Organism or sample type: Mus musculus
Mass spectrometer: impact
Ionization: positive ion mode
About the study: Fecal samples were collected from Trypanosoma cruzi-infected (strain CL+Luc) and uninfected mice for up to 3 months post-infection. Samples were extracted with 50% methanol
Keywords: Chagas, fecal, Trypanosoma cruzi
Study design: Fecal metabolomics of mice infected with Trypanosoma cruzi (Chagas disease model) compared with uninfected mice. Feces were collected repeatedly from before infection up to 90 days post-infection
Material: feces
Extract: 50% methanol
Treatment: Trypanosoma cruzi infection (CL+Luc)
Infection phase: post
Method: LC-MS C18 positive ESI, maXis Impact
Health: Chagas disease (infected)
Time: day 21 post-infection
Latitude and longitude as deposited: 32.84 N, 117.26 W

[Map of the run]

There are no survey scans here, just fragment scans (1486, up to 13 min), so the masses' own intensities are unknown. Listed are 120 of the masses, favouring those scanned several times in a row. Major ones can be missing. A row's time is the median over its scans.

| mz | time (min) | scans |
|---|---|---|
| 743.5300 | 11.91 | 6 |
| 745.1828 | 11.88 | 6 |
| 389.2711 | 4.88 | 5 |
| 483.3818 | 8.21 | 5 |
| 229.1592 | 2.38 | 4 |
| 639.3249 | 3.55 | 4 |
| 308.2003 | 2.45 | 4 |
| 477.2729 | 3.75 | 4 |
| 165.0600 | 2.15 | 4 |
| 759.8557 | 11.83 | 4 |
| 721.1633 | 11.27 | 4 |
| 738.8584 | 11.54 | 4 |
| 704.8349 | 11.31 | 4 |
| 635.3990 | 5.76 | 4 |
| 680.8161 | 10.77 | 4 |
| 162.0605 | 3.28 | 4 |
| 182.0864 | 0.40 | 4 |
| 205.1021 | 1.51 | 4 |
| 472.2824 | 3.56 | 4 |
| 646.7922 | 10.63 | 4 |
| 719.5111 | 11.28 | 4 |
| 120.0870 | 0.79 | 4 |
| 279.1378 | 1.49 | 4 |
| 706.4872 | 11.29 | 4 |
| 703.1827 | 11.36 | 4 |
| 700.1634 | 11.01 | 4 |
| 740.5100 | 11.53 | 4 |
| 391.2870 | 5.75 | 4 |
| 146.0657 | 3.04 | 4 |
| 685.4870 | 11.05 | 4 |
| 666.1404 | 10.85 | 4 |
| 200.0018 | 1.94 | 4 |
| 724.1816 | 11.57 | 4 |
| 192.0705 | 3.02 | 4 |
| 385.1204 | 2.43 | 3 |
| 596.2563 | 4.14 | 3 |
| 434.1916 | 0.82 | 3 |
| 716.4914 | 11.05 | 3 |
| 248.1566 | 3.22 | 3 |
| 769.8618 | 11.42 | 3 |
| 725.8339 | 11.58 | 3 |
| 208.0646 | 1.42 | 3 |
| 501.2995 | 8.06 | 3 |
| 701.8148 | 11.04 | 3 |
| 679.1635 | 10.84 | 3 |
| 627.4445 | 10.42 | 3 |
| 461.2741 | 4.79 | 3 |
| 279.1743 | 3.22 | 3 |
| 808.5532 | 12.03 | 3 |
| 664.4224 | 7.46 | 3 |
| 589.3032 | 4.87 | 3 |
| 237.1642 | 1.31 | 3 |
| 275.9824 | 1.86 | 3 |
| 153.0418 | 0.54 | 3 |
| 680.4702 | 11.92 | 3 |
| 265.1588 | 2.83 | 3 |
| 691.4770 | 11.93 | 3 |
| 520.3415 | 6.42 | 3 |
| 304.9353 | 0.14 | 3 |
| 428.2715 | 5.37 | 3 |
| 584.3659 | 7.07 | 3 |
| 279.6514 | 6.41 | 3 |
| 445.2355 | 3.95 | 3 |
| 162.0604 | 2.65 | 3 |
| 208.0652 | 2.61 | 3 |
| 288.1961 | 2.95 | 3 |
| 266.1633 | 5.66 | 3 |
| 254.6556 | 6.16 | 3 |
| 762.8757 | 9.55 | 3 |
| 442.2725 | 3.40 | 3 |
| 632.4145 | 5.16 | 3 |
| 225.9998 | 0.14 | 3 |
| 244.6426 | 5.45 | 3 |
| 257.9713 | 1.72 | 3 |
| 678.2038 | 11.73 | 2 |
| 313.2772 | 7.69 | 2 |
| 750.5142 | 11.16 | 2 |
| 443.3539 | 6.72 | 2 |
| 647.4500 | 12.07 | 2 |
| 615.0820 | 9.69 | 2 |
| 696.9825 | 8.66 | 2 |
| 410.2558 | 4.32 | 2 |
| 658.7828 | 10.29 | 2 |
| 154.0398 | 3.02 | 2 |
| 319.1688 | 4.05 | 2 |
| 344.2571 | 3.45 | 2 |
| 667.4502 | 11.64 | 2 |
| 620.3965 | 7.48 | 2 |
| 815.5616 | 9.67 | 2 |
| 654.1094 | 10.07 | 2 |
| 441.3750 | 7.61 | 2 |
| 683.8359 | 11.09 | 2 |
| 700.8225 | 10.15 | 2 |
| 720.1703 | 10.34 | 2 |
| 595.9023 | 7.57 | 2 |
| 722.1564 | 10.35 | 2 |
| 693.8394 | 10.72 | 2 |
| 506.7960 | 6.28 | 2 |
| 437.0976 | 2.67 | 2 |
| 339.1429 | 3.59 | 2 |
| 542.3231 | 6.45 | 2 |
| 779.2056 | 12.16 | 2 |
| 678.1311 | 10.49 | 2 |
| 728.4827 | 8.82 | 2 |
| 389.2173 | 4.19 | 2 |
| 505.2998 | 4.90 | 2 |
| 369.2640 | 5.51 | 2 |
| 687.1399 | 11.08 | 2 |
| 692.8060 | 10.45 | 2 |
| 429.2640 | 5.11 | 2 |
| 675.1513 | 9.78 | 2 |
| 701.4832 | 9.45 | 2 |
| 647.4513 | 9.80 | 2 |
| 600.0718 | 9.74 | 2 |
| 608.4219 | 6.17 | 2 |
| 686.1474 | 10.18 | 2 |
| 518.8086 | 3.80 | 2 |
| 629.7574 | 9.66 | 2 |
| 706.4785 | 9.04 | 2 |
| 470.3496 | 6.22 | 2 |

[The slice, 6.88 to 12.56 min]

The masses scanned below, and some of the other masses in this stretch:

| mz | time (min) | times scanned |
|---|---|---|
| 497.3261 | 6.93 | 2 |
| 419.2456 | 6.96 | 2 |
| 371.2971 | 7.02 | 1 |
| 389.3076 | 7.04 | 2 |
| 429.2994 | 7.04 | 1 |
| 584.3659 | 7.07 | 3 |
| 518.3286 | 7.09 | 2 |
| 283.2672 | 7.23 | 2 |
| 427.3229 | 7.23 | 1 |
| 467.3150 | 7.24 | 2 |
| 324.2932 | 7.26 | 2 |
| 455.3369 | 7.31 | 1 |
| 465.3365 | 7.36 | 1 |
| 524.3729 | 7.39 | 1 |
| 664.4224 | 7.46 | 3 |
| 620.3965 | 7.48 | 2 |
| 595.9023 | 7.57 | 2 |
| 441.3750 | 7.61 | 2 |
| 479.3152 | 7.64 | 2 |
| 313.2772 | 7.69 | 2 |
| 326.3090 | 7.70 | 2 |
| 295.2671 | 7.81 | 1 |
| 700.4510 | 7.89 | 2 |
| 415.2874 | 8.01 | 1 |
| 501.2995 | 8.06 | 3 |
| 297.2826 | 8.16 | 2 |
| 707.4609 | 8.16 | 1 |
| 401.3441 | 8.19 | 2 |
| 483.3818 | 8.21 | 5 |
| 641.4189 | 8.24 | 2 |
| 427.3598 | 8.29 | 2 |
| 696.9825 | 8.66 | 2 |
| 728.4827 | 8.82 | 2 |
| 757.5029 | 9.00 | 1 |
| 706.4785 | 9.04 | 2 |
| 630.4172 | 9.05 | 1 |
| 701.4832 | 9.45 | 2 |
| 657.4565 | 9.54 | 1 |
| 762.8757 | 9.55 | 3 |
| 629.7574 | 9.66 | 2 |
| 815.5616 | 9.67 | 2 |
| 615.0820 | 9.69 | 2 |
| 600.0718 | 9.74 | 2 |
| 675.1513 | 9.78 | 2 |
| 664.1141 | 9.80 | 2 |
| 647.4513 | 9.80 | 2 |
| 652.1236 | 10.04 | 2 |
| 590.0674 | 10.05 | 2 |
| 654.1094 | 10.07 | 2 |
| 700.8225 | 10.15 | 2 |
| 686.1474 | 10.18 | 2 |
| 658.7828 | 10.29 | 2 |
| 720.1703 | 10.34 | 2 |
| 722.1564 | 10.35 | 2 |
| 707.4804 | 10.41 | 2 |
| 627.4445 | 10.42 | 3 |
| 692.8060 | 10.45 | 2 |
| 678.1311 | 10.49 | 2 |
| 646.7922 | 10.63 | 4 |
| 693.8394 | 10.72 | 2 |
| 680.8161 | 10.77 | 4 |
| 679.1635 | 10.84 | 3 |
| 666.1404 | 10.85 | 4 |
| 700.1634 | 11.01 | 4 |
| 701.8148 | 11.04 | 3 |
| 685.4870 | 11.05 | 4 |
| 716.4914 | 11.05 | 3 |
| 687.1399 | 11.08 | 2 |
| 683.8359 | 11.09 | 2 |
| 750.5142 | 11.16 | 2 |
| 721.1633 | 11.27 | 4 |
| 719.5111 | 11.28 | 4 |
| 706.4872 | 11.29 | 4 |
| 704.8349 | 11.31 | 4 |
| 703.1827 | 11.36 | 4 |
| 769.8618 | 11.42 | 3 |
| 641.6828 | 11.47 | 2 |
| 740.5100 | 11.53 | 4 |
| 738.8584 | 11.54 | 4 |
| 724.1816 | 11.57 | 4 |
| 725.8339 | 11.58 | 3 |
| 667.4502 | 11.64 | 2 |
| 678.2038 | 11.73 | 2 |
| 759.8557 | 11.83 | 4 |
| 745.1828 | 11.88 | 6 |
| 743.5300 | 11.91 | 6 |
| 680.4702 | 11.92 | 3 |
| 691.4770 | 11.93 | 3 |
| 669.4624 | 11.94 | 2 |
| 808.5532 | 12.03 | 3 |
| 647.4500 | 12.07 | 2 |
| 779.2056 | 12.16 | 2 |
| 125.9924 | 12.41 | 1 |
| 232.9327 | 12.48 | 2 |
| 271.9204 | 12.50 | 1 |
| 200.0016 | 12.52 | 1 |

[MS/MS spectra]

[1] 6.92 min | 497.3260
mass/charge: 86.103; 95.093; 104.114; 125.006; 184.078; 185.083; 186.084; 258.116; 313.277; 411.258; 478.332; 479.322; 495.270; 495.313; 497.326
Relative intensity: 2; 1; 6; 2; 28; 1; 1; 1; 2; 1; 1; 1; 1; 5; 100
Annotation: Best ion formula, uncertain: C29H46NaO5+. This scan alone may not settle the call.

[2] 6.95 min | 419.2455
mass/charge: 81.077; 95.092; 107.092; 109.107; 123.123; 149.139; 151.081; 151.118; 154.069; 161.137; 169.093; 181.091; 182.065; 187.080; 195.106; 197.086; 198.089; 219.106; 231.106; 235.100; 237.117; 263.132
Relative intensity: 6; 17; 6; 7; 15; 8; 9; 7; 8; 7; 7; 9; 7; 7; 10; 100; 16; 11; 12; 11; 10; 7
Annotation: Best ion formula, uncertain: C24H35O6+. This scan alone may not settle the call. Much of the strong signal is not assigned to this ion.

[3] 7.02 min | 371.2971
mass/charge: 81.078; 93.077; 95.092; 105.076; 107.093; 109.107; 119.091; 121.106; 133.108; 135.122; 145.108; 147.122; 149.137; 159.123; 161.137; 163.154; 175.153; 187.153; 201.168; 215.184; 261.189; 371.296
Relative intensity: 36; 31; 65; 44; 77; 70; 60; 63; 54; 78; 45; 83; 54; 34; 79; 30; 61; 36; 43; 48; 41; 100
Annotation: Best ion formula, uncertain: C25H39O2+. This scan alone may not settle the call. Much of the strong signal is not assigned to this ion.

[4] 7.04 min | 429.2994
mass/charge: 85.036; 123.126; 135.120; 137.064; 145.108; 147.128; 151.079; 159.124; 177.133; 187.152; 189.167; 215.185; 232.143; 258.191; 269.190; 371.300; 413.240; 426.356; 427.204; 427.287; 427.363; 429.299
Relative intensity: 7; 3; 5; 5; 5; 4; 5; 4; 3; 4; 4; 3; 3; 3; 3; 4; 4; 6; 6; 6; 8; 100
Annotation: Best ion formula, uncertain: C25H42NaO4+. This scan alone may not settle the call.

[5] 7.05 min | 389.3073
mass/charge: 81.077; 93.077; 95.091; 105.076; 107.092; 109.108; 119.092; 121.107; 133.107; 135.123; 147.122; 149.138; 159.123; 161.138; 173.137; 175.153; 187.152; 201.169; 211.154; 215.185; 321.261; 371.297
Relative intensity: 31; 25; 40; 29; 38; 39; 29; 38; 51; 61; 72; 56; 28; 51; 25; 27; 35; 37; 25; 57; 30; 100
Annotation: Composition C25H41O3+; not identified further. Much of the strong signal is not assigned to this ion.

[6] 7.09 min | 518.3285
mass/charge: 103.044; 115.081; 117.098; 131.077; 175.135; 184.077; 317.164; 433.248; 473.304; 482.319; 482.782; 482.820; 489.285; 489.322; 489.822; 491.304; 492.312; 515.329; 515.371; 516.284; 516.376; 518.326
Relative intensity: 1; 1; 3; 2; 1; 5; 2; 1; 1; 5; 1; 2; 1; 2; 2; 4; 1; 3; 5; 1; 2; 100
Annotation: Best ion formula, uncertain: C26H49NO7P+.

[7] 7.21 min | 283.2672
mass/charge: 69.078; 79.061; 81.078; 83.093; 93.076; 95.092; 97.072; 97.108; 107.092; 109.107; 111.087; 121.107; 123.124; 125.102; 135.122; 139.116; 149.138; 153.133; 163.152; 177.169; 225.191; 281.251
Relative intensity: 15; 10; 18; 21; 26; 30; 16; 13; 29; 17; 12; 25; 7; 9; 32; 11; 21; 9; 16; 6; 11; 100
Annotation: Best ion formula, uncertain: C18H35O2+. Much of the strong signal is not assigned to this ion.

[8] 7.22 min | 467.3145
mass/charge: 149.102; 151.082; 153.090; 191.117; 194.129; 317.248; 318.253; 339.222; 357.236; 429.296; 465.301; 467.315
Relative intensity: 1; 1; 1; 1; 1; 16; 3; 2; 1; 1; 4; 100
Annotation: Best ion formula, uncertain: C28H44NaO4+. This scan alone may not settle the call. Confidence 0.77.

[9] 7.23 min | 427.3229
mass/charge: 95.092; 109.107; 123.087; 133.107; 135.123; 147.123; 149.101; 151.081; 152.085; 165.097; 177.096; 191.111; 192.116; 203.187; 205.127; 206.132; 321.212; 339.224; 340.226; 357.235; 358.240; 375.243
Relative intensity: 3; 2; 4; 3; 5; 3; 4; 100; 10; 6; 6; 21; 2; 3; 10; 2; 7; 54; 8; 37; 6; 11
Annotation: Likely formula C28H42O3 ([M+H]+, ion C28H43O3+). Much of the strong signal is not assigned to this ion.

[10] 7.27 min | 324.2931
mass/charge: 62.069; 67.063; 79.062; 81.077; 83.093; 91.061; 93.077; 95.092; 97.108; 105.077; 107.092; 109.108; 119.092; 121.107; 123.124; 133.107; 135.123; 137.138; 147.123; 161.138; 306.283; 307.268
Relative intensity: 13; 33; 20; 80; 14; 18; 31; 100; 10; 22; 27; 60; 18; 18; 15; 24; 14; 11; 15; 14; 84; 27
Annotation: Composition C20H38NO2+; not identified further. This scan alone may not settle the call. Much of the strong signal is not assigned to this ion.

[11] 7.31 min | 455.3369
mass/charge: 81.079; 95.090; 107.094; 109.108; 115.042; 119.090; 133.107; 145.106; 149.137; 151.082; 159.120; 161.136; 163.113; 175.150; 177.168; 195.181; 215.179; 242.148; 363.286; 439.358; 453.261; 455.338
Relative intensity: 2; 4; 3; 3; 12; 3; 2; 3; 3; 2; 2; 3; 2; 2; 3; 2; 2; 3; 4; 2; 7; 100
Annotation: Best ion formula, uncertain: C24H48NaO6+. This scan alone may not settle the call.

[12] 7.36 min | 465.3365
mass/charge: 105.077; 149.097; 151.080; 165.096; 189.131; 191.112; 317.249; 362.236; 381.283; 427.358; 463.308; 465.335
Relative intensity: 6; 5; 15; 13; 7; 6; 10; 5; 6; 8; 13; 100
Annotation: Best ion formula, uncertain: C29H46NaO3+. This ion alone may not settle the call.

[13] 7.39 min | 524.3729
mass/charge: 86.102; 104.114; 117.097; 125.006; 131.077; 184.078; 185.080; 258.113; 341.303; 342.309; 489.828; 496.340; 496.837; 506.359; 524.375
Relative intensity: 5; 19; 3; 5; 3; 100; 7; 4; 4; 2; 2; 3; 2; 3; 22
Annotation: Composition C26H55NO7P+; not identified further. Confidence 0.98. Likely class: Glycerophospholipids. This scan alone may not settle the call.
Fragment ions: 184.078 = C12H10NO+ | 524.375 = C26H55NO7P+ (precursor)

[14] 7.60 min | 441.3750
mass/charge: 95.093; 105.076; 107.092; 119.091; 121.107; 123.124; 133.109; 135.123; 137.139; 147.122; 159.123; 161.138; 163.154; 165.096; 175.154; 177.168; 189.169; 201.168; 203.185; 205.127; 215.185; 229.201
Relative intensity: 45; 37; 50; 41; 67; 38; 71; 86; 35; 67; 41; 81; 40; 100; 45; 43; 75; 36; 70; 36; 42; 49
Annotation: Best ion formula, uncertain: C30H49O2+. Much of the strong signal is not assigned to this ion.

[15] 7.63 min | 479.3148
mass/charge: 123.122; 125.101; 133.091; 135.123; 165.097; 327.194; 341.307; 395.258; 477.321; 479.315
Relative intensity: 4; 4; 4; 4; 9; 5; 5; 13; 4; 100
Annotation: Best ion formula, uncertain: C29H44NaO4+. This scan alone may not settle the call.

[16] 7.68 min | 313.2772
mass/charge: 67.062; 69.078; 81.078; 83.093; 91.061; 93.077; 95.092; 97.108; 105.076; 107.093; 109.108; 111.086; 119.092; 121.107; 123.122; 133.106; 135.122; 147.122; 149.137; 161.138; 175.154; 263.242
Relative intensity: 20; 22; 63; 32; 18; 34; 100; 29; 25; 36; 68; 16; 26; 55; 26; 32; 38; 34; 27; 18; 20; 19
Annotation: Best ion formula, uncertain: C19H37O3+. This scan alone may not settle the call. Much of the strong signal is not assigned to this ion.

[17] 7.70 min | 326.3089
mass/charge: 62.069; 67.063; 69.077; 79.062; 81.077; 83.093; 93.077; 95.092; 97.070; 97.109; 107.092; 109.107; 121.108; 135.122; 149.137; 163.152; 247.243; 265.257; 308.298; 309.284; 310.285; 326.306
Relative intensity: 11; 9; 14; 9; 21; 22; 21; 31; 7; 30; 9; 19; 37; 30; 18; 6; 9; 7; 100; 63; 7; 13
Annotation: Likely formula C20H39NO2 ([M+H]+, ion C20H40NO2+).

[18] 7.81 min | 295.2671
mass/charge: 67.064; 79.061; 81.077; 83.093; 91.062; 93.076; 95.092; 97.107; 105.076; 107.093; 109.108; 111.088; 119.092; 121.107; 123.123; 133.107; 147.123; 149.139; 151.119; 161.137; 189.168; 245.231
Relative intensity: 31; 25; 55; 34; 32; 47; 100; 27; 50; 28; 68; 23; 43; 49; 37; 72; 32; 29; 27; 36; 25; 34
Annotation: Best ion formula, uncertain: C19H35O2+. Much of the strong signal is not assigned to this ion.

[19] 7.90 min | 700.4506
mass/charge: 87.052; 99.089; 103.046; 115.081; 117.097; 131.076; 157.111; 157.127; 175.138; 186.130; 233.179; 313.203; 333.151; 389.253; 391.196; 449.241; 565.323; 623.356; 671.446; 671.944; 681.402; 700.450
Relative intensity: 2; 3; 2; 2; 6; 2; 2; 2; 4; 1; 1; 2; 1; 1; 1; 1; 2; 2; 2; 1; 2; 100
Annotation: No annotation.

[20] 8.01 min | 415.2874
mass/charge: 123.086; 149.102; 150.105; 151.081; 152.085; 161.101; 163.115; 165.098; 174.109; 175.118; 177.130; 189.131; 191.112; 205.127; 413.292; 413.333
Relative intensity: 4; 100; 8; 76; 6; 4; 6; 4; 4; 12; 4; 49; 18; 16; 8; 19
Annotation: Best ion formula, uncertain: C24H40NaO4+. This ion alone may not settle the call. Much of the strong signal is not assigned to this ion.

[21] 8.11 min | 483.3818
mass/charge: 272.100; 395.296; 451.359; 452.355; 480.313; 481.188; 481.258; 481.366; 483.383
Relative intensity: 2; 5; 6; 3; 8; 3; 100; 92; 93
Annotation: Best ion formula, uncertain: C30H52NaO3+. This scan alone may not settle the call.

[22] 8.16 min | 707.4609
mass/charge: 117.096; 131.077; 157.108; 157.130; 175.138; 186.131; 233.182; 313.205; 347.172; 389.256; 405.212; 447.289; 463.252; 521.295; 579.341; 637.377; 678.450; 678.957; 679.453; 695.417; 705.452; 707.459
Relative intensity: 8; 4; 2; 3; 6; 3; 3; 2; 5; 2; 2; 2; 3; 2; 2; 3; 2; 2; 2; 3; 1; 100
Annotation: Best ion formula, uncertain: C34H68NaO13+. This scan alone may not settle the call.

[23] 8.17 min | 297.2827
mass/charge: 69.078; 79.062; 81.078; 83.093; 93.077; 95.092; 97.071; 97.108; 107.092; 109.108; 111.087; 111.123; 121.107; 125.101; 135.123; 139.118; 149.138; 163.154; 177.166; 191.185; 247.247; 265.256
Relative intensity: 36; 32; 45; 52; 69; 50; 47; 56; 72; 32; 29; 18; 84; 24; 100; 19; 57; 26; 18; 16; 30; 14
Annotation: Composition C19H37O2+; not identified further. This scan alone may not settle the call. Much of the strong signal is not assigned to this ion.

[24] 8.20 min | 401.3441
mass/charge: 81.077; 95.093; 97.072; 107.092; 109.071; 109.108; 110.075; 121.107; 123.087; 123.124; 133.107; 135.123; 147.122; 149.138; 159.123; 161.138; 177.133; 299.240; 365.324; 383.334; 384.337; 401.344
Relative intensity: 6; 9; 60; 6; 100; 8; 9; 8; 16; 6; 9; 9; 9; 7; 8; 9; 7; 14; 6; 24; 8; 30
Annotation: Likely formula C27H44O2 ([M+H]+, ion C27H45O2+). Much of the strong signal is not assigned to this ion.

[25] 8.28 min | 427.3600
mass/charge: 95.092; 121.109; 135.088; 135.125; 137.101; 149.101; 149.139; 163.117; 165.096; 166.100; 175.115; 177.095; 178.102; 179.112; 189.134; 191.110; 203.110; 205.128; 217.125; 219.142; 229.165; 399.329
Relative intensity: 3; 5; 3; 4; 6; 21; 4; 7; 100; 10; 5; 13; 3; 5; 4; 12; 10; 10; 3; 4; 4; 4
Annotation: Best ion formula, uncertain: C29H47O2+. This scan alone may not settle the call. Much of the strong signal is not assigned to this ion.

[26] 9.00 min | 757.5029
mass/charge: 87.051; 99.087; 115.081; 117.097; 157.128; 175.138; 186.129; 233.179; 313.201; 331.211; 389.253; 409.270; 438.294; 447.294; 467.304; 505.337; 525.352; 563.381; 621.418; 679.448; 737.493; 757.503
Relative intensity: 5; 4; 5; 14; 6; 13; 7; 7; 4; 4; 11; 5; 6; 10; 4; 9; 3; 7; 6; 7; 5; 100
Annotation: Precursor loses HF to 737.493.

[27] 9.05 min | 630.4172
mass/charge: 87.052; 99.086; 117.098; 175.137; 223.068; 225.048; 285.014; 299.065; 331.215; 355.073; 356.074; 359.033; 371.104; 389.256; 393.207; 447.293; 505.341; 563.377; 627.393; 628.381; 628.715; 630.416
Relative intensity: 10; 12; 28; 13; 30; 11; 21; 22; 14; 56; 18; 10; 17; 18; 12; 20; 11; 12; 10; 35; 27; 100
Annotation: Reads as siloxane background ion. This scan alone may not settle the call. Confidence 0.93.

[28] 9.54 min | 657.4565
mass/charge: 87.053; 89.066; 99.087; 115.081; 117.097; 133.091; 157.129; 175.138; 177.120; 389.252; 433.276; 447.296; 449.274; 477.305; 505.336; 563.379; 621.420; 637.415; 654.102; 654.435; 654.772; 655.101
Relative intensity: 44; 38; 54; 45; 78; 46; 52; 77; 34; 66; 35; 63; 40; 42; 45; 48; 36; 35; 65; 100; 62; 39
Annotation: Best ion formula, uncertain: C34H66NaO10+. This spectrum alone may not be enough to confirm it. Much of the strong signal is not assigned to this ion.

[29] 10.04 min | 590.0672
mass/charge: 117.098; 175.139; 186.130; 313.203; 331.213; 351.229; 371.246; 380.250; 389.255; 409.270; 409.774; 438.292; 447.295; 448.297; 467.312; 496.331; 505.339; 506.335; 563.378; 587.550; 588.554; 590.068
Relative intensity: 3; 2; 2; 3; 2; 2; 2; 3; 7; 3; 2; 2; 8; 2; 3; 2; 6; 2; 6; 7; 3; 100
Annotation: Reads as inorganic or metal-containing ion. This scan alone may not settle the call. Confidence 0.77.

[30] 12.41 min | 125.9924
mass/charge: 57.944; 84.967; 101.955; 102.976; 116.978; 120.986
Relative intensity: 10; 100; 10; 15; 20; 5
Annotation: Reads as inorganic or metal-containing ion. Confidence 0.80.

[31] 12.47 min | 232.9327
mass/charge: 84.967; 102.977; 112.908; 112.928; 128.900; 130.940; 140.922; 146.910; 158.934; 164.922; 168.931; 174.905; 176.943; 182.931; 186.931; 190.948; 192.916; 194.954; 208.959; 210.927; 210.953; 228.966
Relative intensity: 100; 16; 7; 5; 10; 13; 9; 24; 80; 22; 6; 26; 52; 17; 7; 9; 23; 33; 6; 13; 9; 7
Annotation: Reads as inorganic or metal-containing ion. Confidence 0.80.

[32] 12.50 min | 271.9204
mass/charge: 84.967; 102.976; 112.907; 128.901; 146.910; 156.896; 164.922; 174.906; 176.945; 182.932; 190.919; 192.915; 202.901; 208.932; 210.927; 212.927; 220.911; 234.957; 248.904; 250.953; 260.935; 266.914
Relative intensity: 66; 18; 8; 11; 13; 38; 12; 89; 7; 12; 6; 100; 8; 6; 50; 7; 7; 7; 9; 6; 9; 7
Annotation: Reads as inorganic or metal-containing ion. Confidence 0.80.

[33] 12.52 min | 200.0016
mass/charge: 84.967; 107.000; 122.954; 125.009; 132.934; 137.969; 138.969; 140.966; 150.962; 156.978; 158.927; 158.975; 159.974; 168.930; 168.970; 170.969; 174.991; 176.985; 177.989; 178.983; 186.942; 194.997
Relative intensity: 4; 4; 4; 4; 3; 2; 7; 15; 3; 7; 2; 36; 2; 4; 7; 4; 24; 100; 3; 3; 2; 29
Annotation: Reads as inorganic or metal-containing ion. Confidence 0.80.

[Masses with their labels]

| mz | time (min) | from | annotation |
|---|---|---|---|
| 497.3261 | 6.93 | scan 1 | tentatively C29H46NaO5+ |
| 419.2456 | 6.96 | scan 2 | tentatively C24H35O6+ (the spectrum may be mixed) |
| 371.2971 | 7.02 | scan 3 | tentatively C25H39O2+ (the spectrum may be mixed) |
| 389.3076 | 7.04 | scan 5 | probably C25H41O3+ (the spectrum may be mixed) |
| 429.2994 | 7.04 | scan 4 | tentatively C25H42NaO4+ |
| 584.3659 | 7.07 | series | probably a PEG-type polymer or detergent, one of a series with steps of C2H4O |
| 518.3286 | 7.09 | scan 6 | tentatively C26H49NO7P+, in a PEG-type series, so probably a contaminant |
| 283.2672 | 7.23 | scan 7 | tentatively C18H35O2+ (the spectrum may be mixed) |
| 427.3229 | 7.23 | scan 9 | probably C28H42O3 [M+H]+ (the spectrum may be mixed) |
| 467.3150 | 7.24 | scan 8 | tentatively C28H44NaO4+ |
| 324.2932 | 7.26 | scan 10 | probably C20H38NO2+ (the spectrum may be mixed) |
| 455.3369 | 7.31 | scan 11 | tentatively C24H48NaO6+ |
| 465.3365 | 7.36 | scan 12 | tentatively C29H46NaO3+ |
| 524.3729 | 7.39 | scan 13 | probably C26H55NO7P+ |
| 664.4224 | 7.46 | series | probably a PEG-type polymer or detergent, one of a series with steps of C2H4O |
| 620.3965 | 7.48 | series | probably a PEG-type polymer or detergent, one of a series with steps of C2H4O |
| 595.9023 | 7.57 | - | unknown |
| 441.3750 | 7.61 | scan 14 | tentatively C30H49O2+ (the spectrum may be mixed) |
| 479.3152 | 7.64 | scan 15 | tentatively C29H44NaO4+ |
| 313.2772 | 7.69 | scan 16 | tentatively C19H37O3+ (the spectrum may be mixed) |
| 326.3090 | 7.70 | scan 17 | probably C20H39NO2 [M+H]+ |
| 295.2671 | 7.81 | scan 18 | tentatively C19H35O2+ (the spectrum may be mixed) |
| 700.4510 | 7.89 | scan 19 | unknown |
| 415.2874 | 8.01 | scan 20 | tentatively C24H40NaO4+ (the spectrum may be mixed) |
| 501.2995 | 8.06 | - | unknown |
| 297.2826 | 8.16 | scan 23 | probably C19H37O2+ (the spectrum may be mixed) |
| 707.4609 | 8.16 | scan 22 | tentatively C34H68NaO13+, in a PEG-type series, so probably a contaminant |
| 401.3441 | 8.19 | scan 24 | probably C27H44O2 [M+H]+ (the spectrum may be mixed) |
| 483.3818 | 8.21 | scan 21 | tentatively C30H52NaO3+ |
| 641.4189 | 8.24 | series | probably a PEG-type polymer or detergent, one of a series with steps of C2H4O |
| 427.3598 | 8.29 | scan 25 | tentatively C29H47O2+ (the spectrum may be mixed) |
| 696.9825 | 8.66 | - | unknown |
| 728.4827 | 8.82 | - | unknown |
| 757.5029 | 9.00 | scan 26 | unknown |
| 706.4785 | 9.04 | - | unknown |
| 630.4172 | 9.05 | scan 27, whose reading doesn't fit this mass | unknown |
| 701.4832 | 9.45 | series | probably a PEG-type polymer or detergent, one of a series with steps of C2H4O |
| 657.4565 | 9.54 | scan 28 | tentatively C34H66NaO10+ (the spectrum may be mixed), in a PEG-type series, so probably a contaminant |
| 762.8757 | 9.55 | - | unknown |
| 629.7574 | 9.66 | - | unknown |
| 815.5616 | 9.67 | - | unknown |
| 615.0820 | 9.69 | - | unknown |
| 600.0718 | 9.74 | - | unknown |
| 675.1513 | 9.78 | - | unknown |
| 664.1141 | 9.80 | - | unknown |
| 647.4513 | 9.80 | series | probably a PEG-type polymer or detergent, one of a series with steps of C2H4O |
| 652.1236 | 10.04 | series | probably a PEG-type polymer or detergent, one of a series with steps of C2H4O |
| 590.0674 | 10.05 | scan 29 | probably an inorganic or metal-containing ion |
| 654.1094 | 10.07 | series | probably a PEG-type polymer or detergent, one of a series with steps of C2H4O |
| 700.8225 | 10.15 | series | probably a PEG-type polymer or detergent, one of a series with steps of C2H4O |
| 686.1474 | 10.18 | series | probably a PEG-type polymer or detergent, one of a series with steps of C2H4O |
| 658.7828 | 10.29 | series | probably a PEG-type polymer or detergent, one of a series with steps of C2H4O |
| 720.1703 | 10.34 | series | probably a PEG-type polymer or detergent, one of a series with steps of C2H4O |
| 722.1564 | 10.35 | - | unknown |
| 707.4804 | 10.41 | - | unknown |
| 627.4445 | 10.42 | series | probably a PEG-type polymer or detergent, one of a series with steps of C2H4O |
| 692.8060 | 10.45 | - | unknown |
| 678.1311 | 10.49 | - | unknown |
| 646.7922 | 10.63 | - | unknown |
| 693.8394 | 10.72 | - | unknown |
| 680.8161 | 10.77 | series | probably a PEG-type polymer or detergent, one of a series with steps of C2H4O |
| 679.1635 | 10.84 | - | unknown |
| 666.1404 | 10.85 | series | probably a PEG-type polymer or detergent, one of a series with steps of C2H4O |
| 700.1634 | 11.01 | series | probably a PEG-type polymer or detergent, one of a series with steps of C2H4O |
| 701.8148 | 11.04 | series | probably a PEG-type polymer or detergent, one of a series with steps of C2H4O |
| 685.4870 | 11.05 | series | probably a PEG-type polymer or detergent, one of a series with steps of C2H4O |
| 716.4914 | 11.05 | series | probably a PEG-type polymer or detergent, one of a series with steps of C2H4O |
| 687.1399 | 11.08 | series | probably a PEG-type polymer or detergent, one of a series with steps of C2H4O |
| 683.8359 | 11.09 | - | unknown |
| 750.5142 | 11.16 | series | probably a PEG-type polymer or detergent, one of a series with steps of C2H4O |
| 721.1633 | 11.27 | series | probably a PEG-type polymer or detergent, one of a series with steps of C2H4O |
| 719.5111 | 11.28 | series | probably a PEG-type polymer or detergent, one of a series with steps of C2H4O |
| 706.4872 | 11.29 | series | probably a PEG-type polymer or detergent, one of a series with steps of C2H4O |
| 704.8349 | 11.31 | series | probably a PEG-type polymer or detergent, one of a series with steps of C2H4O |
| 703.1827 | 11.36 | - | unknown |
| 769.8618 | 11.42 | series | probably a PEG-type polymer or detergent, one of a series with steps of C2H4O |
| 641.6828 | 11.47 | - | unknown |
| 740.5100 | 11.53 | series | probably a PEG-type polymer or detergent, one of a series with steps of C2H4O |
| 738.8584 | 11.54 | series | probably a PEG-type polymer or detergent, one of a series with steps of C2H4O |
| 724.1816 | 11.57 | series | probably a PEG-type polymer or detergent, one of a series with steps of C2H4O |
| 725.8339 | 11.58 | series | probably a PEG-type polymer or detergent, one of a series with steps of C2H4O |
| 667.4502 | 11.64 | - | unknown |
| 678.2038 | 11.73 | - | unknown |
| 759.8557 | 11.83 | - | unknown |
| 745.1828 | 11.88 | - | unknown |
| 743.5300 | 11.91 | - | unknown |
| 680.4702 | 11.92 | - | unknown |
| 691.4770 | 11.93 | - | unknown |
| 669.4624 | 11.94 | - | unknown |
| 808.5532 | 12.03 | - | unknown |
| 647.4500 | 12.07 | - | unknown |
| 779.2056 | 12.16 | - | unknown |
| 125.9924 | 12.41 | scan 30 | probably an inorganic or metal-containing ion |
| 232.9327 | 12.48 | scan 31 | probably an inorganic or metal-containing ion |
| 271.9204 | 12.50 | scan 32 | probably an inorganic or metal-containing ion |
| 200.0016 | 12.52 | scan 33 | probably an inorganic or metal-containing ion |